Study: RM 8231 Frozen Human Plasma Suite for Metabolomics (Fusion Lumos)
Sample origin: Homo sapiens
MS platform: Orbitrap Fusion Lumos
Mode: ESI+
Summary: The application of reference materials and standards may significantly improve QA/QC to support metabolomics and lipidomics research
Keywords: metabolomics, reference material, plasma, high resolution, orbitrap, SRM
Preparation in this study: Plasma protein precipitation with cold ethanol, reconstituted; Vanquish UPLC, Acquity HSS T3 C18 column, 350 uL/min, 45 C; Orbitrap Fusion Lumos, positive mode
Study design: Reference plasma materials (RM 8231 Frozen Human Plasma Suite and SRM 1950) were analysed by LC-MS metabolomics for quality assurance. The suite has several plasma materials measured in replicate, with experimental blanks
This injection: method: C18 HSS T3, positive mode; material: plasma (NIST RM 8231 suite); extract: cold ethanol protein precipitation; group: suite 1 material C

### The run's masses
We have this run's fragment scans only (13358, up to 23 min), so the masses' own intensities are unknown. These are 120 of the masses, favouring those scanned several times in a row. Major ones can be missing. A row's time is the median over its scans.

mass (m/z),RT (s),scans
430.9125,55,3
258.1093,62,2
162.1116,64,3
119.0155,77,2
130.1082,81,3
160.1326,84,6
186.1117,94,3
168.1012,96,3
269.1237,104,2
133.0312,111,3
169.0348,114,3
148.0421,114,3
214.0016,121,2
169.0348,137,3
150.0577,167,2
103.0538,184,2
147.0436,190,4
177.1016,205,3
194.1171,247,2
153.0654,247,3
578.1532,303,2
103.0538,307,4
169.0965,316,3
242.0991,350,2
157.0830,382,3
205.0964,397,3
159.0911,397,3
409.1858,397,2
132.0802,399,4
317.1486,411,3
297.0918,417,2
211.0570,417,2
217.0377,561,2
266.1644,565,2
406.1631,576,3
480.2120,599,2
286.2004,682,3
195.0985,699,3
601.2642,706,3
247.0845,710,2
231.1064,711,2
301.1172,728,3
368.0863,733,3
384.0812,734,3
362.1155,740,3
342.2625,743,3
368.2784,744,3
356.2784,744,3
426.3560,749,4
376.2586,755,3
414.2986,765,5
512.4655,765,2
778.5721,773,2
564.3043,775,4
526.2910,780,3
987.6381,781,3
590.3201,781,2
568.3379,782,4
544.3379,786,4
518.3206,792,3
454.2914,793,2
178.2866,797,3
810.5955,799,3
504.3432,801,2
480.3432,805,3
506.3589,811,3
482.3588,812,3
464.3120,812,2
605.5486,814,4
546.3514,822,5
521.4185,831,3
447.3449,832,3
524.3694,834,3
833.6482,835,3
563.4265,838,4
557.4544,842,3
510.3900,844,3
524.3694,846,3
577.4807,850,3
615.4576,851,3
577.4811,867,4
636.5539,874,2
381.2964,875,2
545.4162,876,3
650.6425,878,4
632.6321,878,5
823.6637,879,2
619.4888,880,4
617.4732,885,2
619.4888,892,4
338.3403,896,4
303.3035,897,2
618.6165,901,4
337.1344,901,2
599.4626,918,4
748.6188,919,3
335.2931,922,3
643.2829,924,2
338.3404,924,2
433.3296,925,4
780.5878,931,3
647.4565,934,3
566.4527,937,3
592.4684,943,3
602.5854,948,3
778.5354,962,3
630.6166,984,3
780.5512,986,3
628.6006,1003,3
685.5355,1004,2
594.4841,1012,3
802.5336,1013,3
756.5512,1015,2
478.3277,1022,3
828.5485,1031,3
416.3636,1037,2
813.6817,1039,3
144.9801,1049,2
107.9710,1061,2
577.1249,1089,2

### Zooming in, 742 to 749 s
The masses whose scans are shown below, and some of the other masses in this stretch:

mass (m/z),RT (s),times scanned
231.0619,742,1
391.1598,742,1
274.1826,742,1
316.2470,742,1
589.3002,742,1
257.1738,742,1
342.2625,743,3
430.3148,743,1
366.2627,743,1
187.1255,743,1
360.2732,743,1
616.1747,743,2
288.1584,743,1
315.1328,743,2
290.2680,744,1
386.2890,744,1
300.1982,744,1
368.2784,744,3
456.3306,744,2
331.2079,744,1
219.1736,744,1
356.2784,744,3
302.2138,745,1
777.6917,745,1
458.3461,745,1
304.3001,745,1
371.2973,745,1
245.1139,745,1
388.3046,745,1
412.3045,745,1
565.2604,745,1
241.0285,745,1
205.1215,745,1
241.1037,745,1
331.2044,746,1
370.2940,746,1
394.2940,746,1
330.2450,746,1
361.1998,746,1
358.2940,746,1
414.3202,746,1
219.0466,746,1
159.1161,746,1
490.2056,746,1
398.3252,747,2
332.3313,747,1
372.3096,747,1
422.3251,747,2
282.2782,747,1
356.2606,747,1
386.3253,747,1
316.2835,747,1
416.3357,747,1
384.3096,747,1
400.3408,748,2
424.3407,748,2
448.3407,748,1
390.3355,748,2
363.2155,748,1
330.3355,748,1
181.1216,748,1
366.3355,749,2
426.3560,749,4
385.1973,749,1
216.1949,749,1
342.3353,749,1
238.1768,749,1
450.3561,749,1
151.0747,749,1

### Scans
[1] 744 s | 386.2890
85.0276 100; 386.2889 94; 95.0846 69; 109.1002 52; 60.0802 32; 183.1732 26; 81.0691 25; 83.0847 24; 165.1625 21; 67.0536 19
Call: acylcarnitine; CAR 14:1;O; C21H39NO5; [M+H]+.
Peak formulas, by exact mass:
- 60.0802 C3H10N+
- 67.0536 C5H7+
- 81.0691 C6H9+
- 83.0847 C6H11+
- 85.0276 C4H5O2+
- 95.0846 C7H11+
- 109.1002 C8H13+
- 165.1625 C12H21+
- 183.1732 C12H23O+
- 386.2889 C21H40NO5+ (precursor)

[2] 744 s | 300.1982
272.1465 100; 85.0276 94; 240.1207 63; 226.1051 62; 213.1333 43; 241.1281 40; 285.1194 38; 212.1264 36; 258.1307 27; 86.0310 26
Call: The ion is C16H30NO2S+. This scan alone may not settle the call.

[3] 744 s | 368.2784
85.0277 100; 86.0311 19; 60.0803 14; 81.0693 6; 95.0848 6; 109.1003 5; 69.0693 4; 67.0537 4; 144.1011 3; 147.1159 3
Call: The ion is C21H38NO4+. Likely class: Fatty Acyls.
Peak formulas, by exact mass:
- 60.0803 C3H10N+
- 69.0693 C5H9+
- 81.0693 C6H9+
- 85.0277 C4H5O2+
- 95.0848 C7H11+
- 109.1003 C8H13+

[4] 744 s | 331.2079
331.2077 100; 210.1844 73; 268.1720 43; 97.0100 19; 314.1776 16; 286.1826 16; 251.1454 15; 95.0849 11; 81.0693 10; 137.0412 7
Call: The ion is C15H32NaO6+. This ion alone may not settle the call.

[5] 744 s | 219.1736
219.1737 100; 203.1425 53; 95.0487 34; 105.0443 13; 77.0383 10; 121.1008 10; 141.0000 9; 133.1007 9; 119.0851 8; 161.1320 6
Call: The ion is C15H23O+.
Ranked candidates:
- 3,5-Di-tert-butyl-4-hydroxybenzyl alcohol, CC(C)(C)c1cc(CO)cc(C(C)(C)C)c1O as [M+H-H2O]+: 0.19
- Muurolladie-3-One, CC1=CC2C(CC1=O)C(C)=CCC2C(C)C as [M+H]+: 0.04
- none of these: 0.77
Peak formulas, by exact mass:
- 77.0383 C6H5+
- 95.0487 C6H7O+
- 119.0851 C9H11+
- 121.1008 C9H13+ loss of C6H10O
- 133.1007 C10H13+ loss of C5H10O
- 161.1320 C12H17+ loss of C3H6O
- 203.1425 C14H19O+ loss of CH4
- 219.1737 C15H23O+ (precursor)

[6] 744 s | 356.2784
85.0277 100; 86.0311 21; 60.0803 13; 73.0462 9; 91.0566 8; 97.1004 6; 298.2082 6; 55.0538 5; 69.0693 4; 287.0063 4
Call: Tentatively the lipid CAR 13:1 (C20H37NO4, [M+H]+).
Peak formulas, by exact mass:
- 55.0538 C4H7+
- 60.0803 C3H10N+
- 69.0693 C5H9+
- 85.0277 C4H5O2+
- 97.1004 C7H13+

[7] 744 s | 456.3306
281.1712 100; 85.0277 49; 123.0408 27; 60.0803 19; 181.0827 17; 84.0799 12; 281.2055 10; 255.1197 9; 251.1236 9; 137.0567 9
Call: Lipid: CAR 18:2;O2 (C25H45NO6, [M+H]+).
Peak formulas, by exact mass:
- 60.0803 C3H10N+
- 84.0799 C5H10N+
- 85.0277 C4H5O2+

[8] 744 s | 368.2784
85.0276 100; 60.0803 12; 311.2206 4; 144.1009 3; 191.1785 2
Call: The ion is C21H38NO4+. Likely class: Fatty Acyls.
Peak formulas, by exact mass:
- 60.0803 C3H10N+
- 85.0276 C4H5O2+
- 311.2206 C18H31O4+ loss of C3H7N

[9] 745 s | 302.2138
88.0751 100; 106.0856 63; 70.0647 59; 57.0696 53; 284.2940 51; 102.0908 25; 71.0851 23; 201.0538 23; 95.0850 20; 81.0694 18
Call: Fragments with one fitting formula: 106.0856 C4H12NO2+, 102.0908 C5H12NO+, 95.0850 C7H11+, 88.0751 C4H10NO+, 81.0694 C6H9+, 71.0851 C5H11+, 70.0647 C4H8N+, 57.0696 C4H9+. Tentative formulas, best first: C16H32NO2S+ 0.41.

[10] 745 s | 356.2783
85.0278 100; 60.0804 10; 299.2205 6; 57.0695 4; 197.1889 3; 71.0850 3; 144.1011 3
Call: The ion is C20H38NO4+. Likely class: Fatty Acyls.
Peak formulas, by exact mass:
- 57.0695 C4H9+
- 60.0804 C3H10N+
- 85.0278 C4H5O2+
- 299.2205 C17H31O4+ loss of C3H7N

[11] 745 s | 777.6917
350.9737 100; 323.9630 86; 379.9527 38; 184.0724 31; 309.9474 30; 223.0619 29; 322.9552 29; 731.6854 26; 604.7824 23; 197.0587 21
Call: Putatively Thyroxine (C15H11I4NO4, [M+H]+): NC(Cc1cc(I)c(Oc2cc(I)c(O)c(I)c2)c(I)c1)C(=O)O. Compound class: Organic acids and derivatives / Carboxylic acids and derivatives.

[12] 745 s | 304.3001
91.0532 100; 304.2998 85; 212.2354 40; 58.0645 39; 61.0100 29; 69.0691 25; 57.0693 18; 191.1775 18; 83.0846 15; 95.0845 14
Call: Fragments with one fitting formula: 95.0845 C7H11+, 91.0532 C7H7+, 83.0846 C6H11+, 69.0691 C5H9+, 58.0645 C3H8N+, 57.0693 C4H9+. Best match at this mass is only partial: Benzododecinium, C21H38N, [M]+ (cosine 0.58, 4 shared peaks).

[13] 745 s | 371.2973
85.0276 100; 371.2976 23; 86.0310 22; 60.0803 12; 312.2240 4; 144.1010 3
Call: Probably CAR 14:1, C21H40NO4, as [M]+. What was isolated is the M+1 isotope of that ion.

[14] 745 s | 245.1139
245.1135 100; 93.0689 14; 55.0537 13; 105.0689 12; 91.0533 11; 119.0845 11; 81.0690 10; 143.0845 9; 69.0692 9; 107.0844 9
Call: Likely formula C13H18O3 ([M+Na]+, ion C13H18NaO3+).
Ranked candidates for C13H18O3 [M+Na]+:
- 2-Hydroxyibuprofen, CC(C(=O)O)c1ccc(CC(C)(C)O)cc1: 0.11
- CC(C)=CC1(C)C2OC(=O)C1(C)C(=O)C2C: 0.05
- Annuionone B, CC(=O)C=CC1C2(C)COC1(C)CC(=O)C2: 0.04
- none of these: 0.80
Peak formulas, by exact mass:
- 55.0537 C4H7+
- 69.0692 C5H9+
- 81.0690 C6H9+
- 91.0533 C7H7+
- 93.0689 C7H9+
- 105.0689 C8H9+
- 107.0844 C8H11+
- 119.0845 C9H11+
- 143.0845 C11H11+
- 245.1135 C13H18NaO3+ (precursor)

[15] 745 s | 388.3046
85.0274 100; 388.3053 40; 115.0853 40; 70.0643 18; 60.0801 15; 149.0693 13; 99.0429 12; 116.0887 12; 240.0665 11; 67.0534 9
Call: CAR 14:0;O, C21H41NO5, [M+H]+; acylcarnitine by its class-specific fragments.
Peak formulas, by exact mass:
- 60.0801 C3H10N+
- 67.0534 C5H7+
- 70.0643 C4H8N+
- 85.0274 C4H5O2+
- 99.0429 C5H7O2+
- 388.3053 C21H42NO5+ (precursor)

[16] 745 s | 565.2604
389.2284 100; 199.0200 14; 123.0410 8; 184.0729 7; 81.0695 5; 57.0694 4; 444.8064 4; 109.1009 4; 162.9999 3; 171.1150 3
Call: Likely formula C27H42O11 ([M+Na]+, ion C27H42NaO11+). Likely class: Steroids and steroid derivatives.
Ranked candidates for C27H42O11 [M+Na]+:
- Cortolone-3-glucuronide, CC12CC(OC3OC(C(=O)O)C(O)C(O)C3O)CCC1CCC1C2C(=O)CC2(C)C1CCC2(O)C(O)CO: 0.45
- CC12CCC(O)CC1CCC1C2C(O)CC2(C)C1CCC2(O)C(=O)COC1OC(C(=O)O)C(O)C(O)C1O: 0.15
- CC12CCC(OC3OC(C(=O)O)C(O)C(O)C3O)CC1CCC1C2C(O)CC2(C)C1CCC2(O)C(=O)CO: 0.12
- CC(=O)C1CCC2C3CCC4CC(O)(OC5OC(C(=O)O)C(O)C(O)C5O)C(O)(O)CC4(C)C3CCC12C: 0.03
- none of these: 0.25
Peak formulas, by exact mass:
- 57.0694 C4H9+
- 81.0695 C6H9+
- 123.0410 C5H8NaO2+
- 199.0200 C6H8NaO6+
- 389.2284 C21H34NaO5+

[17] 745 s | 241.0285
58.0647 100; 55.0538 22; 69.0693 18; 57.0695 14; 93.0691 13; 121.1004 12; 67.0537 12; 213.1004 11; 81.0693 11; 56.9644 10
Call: The ion is C12H10NaO2S+. This ion alone may not settle the call.

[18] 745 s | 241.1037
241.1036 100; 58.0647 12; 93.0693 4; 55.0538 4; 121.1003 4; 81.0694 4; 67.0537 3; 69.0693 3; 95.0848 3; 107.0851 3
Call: Fragments with one fitting formula: 95.0848 C7H11+, 81.0694 C6H9+, 69.0693 C5H9+, 67.0537 C5H7+, 58.0647 C3H8N+, 55.0538 C4H7+.

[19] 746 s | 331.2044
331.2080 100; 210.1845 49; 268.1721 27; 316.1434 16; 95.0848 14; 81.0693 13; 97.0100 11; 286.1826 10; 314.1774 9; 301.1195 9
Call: Losses from the precursor: NH3 to 314.1774, CH3NO to 286.1826. Fragments with one fitting formula: 95.0848 C7H11+, 81.0693 C6H9+.

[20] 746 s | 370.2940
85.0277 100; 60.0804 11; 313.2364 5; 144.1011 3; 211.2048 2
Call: The ion is C21H40NO4+. Likely class: Fatty Acyls.
Peak formulas, by exact mass:
- 60.0804 C3H10N+
- 85.0277 C4H5O2+

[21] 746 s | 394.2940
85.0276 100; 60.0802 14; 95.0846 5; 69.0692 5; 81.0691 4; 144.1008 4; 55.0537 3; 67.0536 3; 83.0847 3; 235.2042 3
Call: The ion is C23H40NO4+. Likely class: Fatty Acyls.
Peak formulas, by exact mass:
- 60.0802 C3H10N+
- 69.0692 C5H9+
- 81.0691 C6H9+
- 85.0276 C4H5O2+
- 95.0846 C7H11+

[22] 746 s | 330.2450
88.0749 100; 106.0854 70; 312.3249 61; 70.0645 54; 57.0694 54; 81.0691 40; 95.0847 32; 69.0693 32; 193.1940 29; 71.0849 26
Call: Fragments with one fitting formula: 106.0854 C4H12NO2+, 95.0847 C7H11+, 88.0749 C4H10NO+, 81.0691 C6H9+, 71.0849 C5H11+, 70.0645 C4H8N+, 69.0693 C5H9+, 57.0694 C4H9+.

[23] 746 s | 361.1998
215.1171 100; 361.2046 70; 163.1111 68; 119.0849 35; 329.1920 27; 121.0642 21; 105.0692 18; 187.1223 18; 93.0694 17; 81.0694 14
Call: Fragments with one fitting formula: 163.1111 C11H15O+, 121.0642 C8H9O+, 119.0849 C9H11+, 105.0692 C8H9+, 93.0694 C7H9+, 81.0694 C6H9+.

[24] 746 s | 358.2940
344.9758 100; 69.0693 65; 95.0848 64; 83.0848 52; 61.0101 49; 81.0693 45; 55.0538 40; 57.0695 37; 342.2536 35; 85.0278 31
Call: Ion formula probably C20H40NO4+.
Peak formulas, by exact mass:
- 55.0538 C4H7+
- 57.0695 C4H9+
- 69.0693 C5H9+
- 81.0693 C6H9+
- 83.0848 C6H11+
- 85.0278 C4H5O2+
- 95.0848 C7H11+

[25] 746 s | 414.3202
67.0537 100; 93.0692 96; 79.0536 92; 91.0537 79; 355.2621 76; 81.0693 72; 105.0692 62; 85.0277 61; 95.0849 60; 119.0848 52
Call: Level 3: CAR 16:1;O | C23H43NO5 | [M+H]+.
Peak formulas, by exact mass:
- 67.0537 C5H7+
- 79.0536 C6H7+
- 81.0693 C6H9+
- 85.0277 C4H5O2+
- 91.0537 C7H7+
- 93.0692 C7H9+
- 95.0849 C7H11+
- 105.0692 C8H9+
- 119.0848 C9H11+

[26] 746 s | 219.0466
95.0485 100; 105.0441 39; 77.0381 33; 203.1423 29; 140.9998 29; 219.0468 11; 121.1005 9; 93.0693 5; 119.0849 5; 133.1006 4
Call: Best structure, with high confidence: Diphenylsulfone, O=S(=O)(c1ccccc1)c1ccccc1 (C12H10O2S, [M+H]+). Likely class: Benzene and substituted derivatives.
Ranked candidates for C12H10O2S [M+H]+:
- Diphenylsulfone, O=S(=O)(c1ccccc1)c1ccccc1: 0.94
- none of these: 0.06
Peak formulas, by exact mass:
- 77.0381 C6H5+ phenyl
- 95.0485 C6H7O+
- 119.0849 C9H11+ loss of C3O2S
- 140.9998 C6H5O2S+ (piece *S(=O)(=O)c1ccccc1)
- 219.0468 C12H11O2S+ (precursor)

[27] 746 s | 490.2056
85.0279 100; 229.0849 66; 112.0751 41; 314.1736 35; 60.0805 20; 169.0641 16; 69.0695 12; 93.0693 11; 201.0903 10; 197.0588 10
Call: Losses from the precursor: C6H8O6 to 314.1736. Tentative formulas, best first: C25H32NO9+ 0.87. If C25H32NO9+: fragment formulas: 314.1736 C19H24NO3+, 229.0849 C14H13O3+, 201.0903 C13H13O2+, 197.0588 C13H9O2+, 169.0641 C12H9O+, 93.0693 C7H9+, 85.0279 C4H5O2+, 69.0695 C5H9+.

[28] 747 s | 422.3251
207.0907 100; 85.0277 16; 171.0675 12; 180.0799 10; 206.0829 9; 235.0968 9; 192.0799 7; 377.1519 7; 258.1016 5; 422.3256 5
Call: Ion formula probably C25H44NO4+.

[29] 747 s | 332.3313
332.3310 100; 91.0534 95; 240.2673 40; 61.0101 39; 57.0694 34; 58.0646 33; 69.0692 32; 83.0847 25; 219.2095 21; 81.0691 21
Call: Fragments with one fitting formula: 91.0534 C7H7+, 83.0847 C6H11+, 81.0691 C6H9+, 69.0692 C5H9+, 58.0646 C3H8N+, 57.0694 C4H9+.

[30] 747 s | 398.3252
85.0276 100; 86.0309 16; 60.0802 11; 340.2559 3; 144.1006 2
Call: The ion is C23H44NO4+. Likely class: Fatty Acyls.
Peak formulas, by exact mass:
- 60.0802 C3H10N+
- 85.0276 C4H5O2+

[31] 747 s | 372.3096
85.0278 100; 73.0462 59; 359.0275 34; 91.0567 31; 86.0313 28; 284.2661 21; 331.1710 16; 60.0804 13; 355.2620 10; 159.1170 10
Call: The ion is C21H42NO4+. Some main peaks are unassigned, so the spectrum may be mixed.

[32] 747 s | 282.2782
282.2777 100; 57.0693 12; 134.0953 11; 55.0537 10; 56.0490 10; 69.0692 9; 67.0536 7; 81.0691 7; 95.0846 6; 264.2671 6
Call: The ion is C18H36NO+.
Peak formulas, by exact mass:
- 55.0537 C4H7+
- 56.0490 C3H6N+
- 57.0693 C4H9+
- 67.0536 C5H7+
- 69.0692 C5H9+
- 81.0691 C6H9+
- 95.0846 C7H11+
- 264.2671 C18H34N+ loss of H2O
- 282.2777 C18H36NO+ (precursor)

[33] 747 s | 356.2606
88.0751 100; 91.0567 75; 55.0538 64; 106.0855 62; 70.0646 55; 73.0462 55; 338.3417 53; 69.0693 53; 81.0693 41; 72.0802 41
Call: Tentative formulas, best first: C20H38NO2S+ 0.53. The first would be C20H37NO2S as [M+H]+. If C20H38NO2S+: assigned ions: 106.0855 C4H12NO2+, 91.0567 C4H11S+, 88.0751 C4H10NO+, 81.0693 C6H9+, 72.0802 C4H10N+, 70.0646 C4H8N+, 69.0693 C5H9+, 55.0538 C4H7+.

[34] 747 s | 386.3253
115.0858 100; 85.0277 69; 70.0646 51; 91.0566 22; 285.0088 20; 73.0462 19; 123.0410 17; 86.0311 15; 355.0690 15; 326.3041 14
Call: Ion formula probably C22H44NO4+. Some main peaks are unassigned, so the spectrum may be mixed.

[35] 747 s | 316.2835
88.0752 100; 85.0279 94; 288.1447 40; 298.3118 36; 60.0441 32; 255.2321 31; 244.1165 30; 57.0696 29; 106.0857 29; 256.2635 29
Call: The ion is C18H38NO3+.
Peak formulas, by exact mass:
- 57.0696 C4H9+
- 85.0279 C4H5O2+

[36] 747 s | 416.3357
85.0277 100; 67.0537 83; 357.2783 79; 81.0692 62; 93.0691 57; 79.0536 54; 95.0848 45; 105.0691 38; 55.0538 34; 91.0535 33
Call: Level 3: CAR 16:0;O | C23H45NO5 | [M+H]+.
Peak formulas, by exact mass:
- 55.0538 C4H7+
- 67.0537 C5H7+
- 79.0536 C6H7+
- 81.0692 C6H9+
- 85.0277 C4H5O2+
- 91.0535 C7H7+
- 93.0691 C7H9+
- 95.0848 C7H11+
- 105.0691 C8H9+

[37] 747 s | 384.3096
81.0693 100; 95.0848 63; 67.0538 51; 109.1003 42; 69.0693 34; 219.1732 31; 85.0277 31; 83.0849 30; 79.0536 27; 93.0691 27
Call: Ion formula probably C22H42NO4+.
Peak formulas, by exact mass:
- 67.0538 C5H7+
- 69.0693 C5H9+
- 79.0536 C6H7+
- 81.0693 C6H9+
- 83.0849 C6H11+
- 85.0277 C4H5O2+
- 93.0691 C7H9+
- 95.0848 C7H11+
- 109.1003 C8H13+

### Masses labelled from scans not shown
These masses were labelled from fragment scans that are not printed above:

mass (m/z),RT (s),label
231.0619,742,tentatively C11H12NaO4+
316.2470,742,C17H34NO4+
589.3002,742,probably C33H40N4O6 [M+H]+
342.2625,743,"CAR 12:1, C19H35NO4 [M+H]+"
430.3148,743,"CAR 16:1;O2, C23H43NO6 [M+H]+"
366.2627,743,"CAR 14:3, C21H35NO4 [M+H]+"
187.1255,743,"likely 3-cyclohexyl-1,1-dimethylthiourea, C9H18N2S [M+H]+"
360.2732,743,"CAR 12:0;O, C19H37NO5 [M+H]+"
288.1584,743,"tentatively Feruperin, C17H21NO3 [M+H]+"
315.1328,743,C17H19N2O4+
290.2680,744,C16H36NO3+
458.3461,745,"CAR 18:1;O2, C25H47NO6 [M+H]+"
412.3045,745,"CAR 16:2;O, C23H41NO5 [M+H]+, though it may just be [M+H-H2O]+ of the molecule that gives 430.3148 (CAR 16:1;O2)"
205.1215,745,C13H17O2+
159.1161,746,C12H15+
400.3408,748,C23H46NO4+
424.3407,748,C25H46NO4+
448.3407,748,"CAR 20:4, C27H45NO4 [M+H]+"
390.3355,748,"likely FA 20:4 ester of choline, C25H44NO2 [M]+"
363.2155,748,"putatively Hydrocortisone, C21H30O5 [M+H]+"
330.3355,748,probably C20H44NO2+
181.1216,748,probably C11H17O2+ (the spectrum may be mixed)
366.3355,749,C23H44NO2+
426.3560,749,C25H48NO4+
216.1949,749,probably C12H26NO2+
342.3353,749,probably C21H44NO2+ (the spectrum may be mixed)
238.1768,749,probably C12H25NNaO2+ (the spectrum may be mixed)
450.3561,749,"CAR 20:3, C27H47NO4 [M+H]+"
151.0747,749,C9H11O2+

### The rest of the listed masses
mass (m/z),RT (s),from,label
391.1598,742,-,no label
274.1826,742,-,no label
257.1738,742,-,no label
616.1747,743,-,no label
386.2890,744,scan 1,"CAR 14:1;O, C21H39NO5 [M+H]+"
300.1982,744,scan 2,probably C16H30NO2S+
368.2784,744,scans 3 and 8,C21H38NO4+
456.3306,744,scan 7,"CAR 18:2;O2, C25H45NO6 [M+H]+"
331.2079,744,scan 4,probably C15H32NaO6+
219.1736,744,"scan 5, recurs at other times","C15H23O+ (perhaps background, or a peak's tail)"
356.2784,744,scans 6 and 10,"tentatively CAR 13:1, C20H37NO4 [M+H]+"
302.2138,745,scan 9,no label
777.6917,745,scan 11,"putatively Thyroxine, C15H11I4NO4 [M+H]+"
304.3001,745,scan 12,no label
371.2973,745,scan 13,perhaps an isotope peak of C21H40NO4+
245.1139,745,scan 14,probably C13H18O3 [M+Na]+
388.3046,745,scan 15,"CAR 14:0;O, C21H41NO5 [M+H]+"
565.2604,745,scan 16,probably C27H42O11 [M+Na]+
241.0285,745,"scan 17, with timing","probably [M+Na]+ of the molecule that gives 219.0466 (Diphenylsulfone), usually a lab contaminant"
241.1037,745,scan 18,no label
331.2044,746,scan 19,no label
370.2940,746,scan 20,C21H40NO4+
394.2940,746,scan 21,C23H40NO4+
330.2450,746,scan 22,no label
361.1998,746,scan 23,no label
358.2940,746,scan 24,tentatively C20H40NO4+
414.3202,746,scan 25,"CAR 16:1;O, C23H43NO5 [M+H]+"
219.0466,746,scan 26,"Diphenylsulfone, C12H10O2S [M+H]+, usually a lab contaminant"
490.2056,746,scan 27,no label
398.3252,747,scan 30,C23H44NO4+
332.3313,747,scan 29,no label
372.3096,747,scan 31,probably C21H42NO4+ (the spectrum may be mixed)
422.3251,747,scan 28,tentatively C25H44NO4+
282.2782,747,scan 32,C18H36NO+
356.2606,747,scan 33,no label
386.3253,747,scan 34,tentatively C22H44NO4+ (the spectrum may be mixed)
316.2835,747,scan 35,C18H38NO3+
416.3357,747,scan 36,"CAR 16:0;O, C23H45NO5 [M+H]+"
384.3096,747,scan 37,tentatively C22H42NO4+
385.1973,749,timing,probably [M+Na]+ of the molecule that gives 363.2155 (putatively Hydrocortisone)

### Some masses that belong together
- At 746 s, 2 masses probably come from one molecule, Diphenylsulfone (C12H10O2S), usually a lab contaminant: 219.0466 [M+H]+ and 241.0285 [M+Na]+.
- At 748 s, 2 masses probably come from one molecule, putatively Hydrocortisone (C21H30O5): 363.2155 [M+H]+ and 385.1973 [M+Na]+.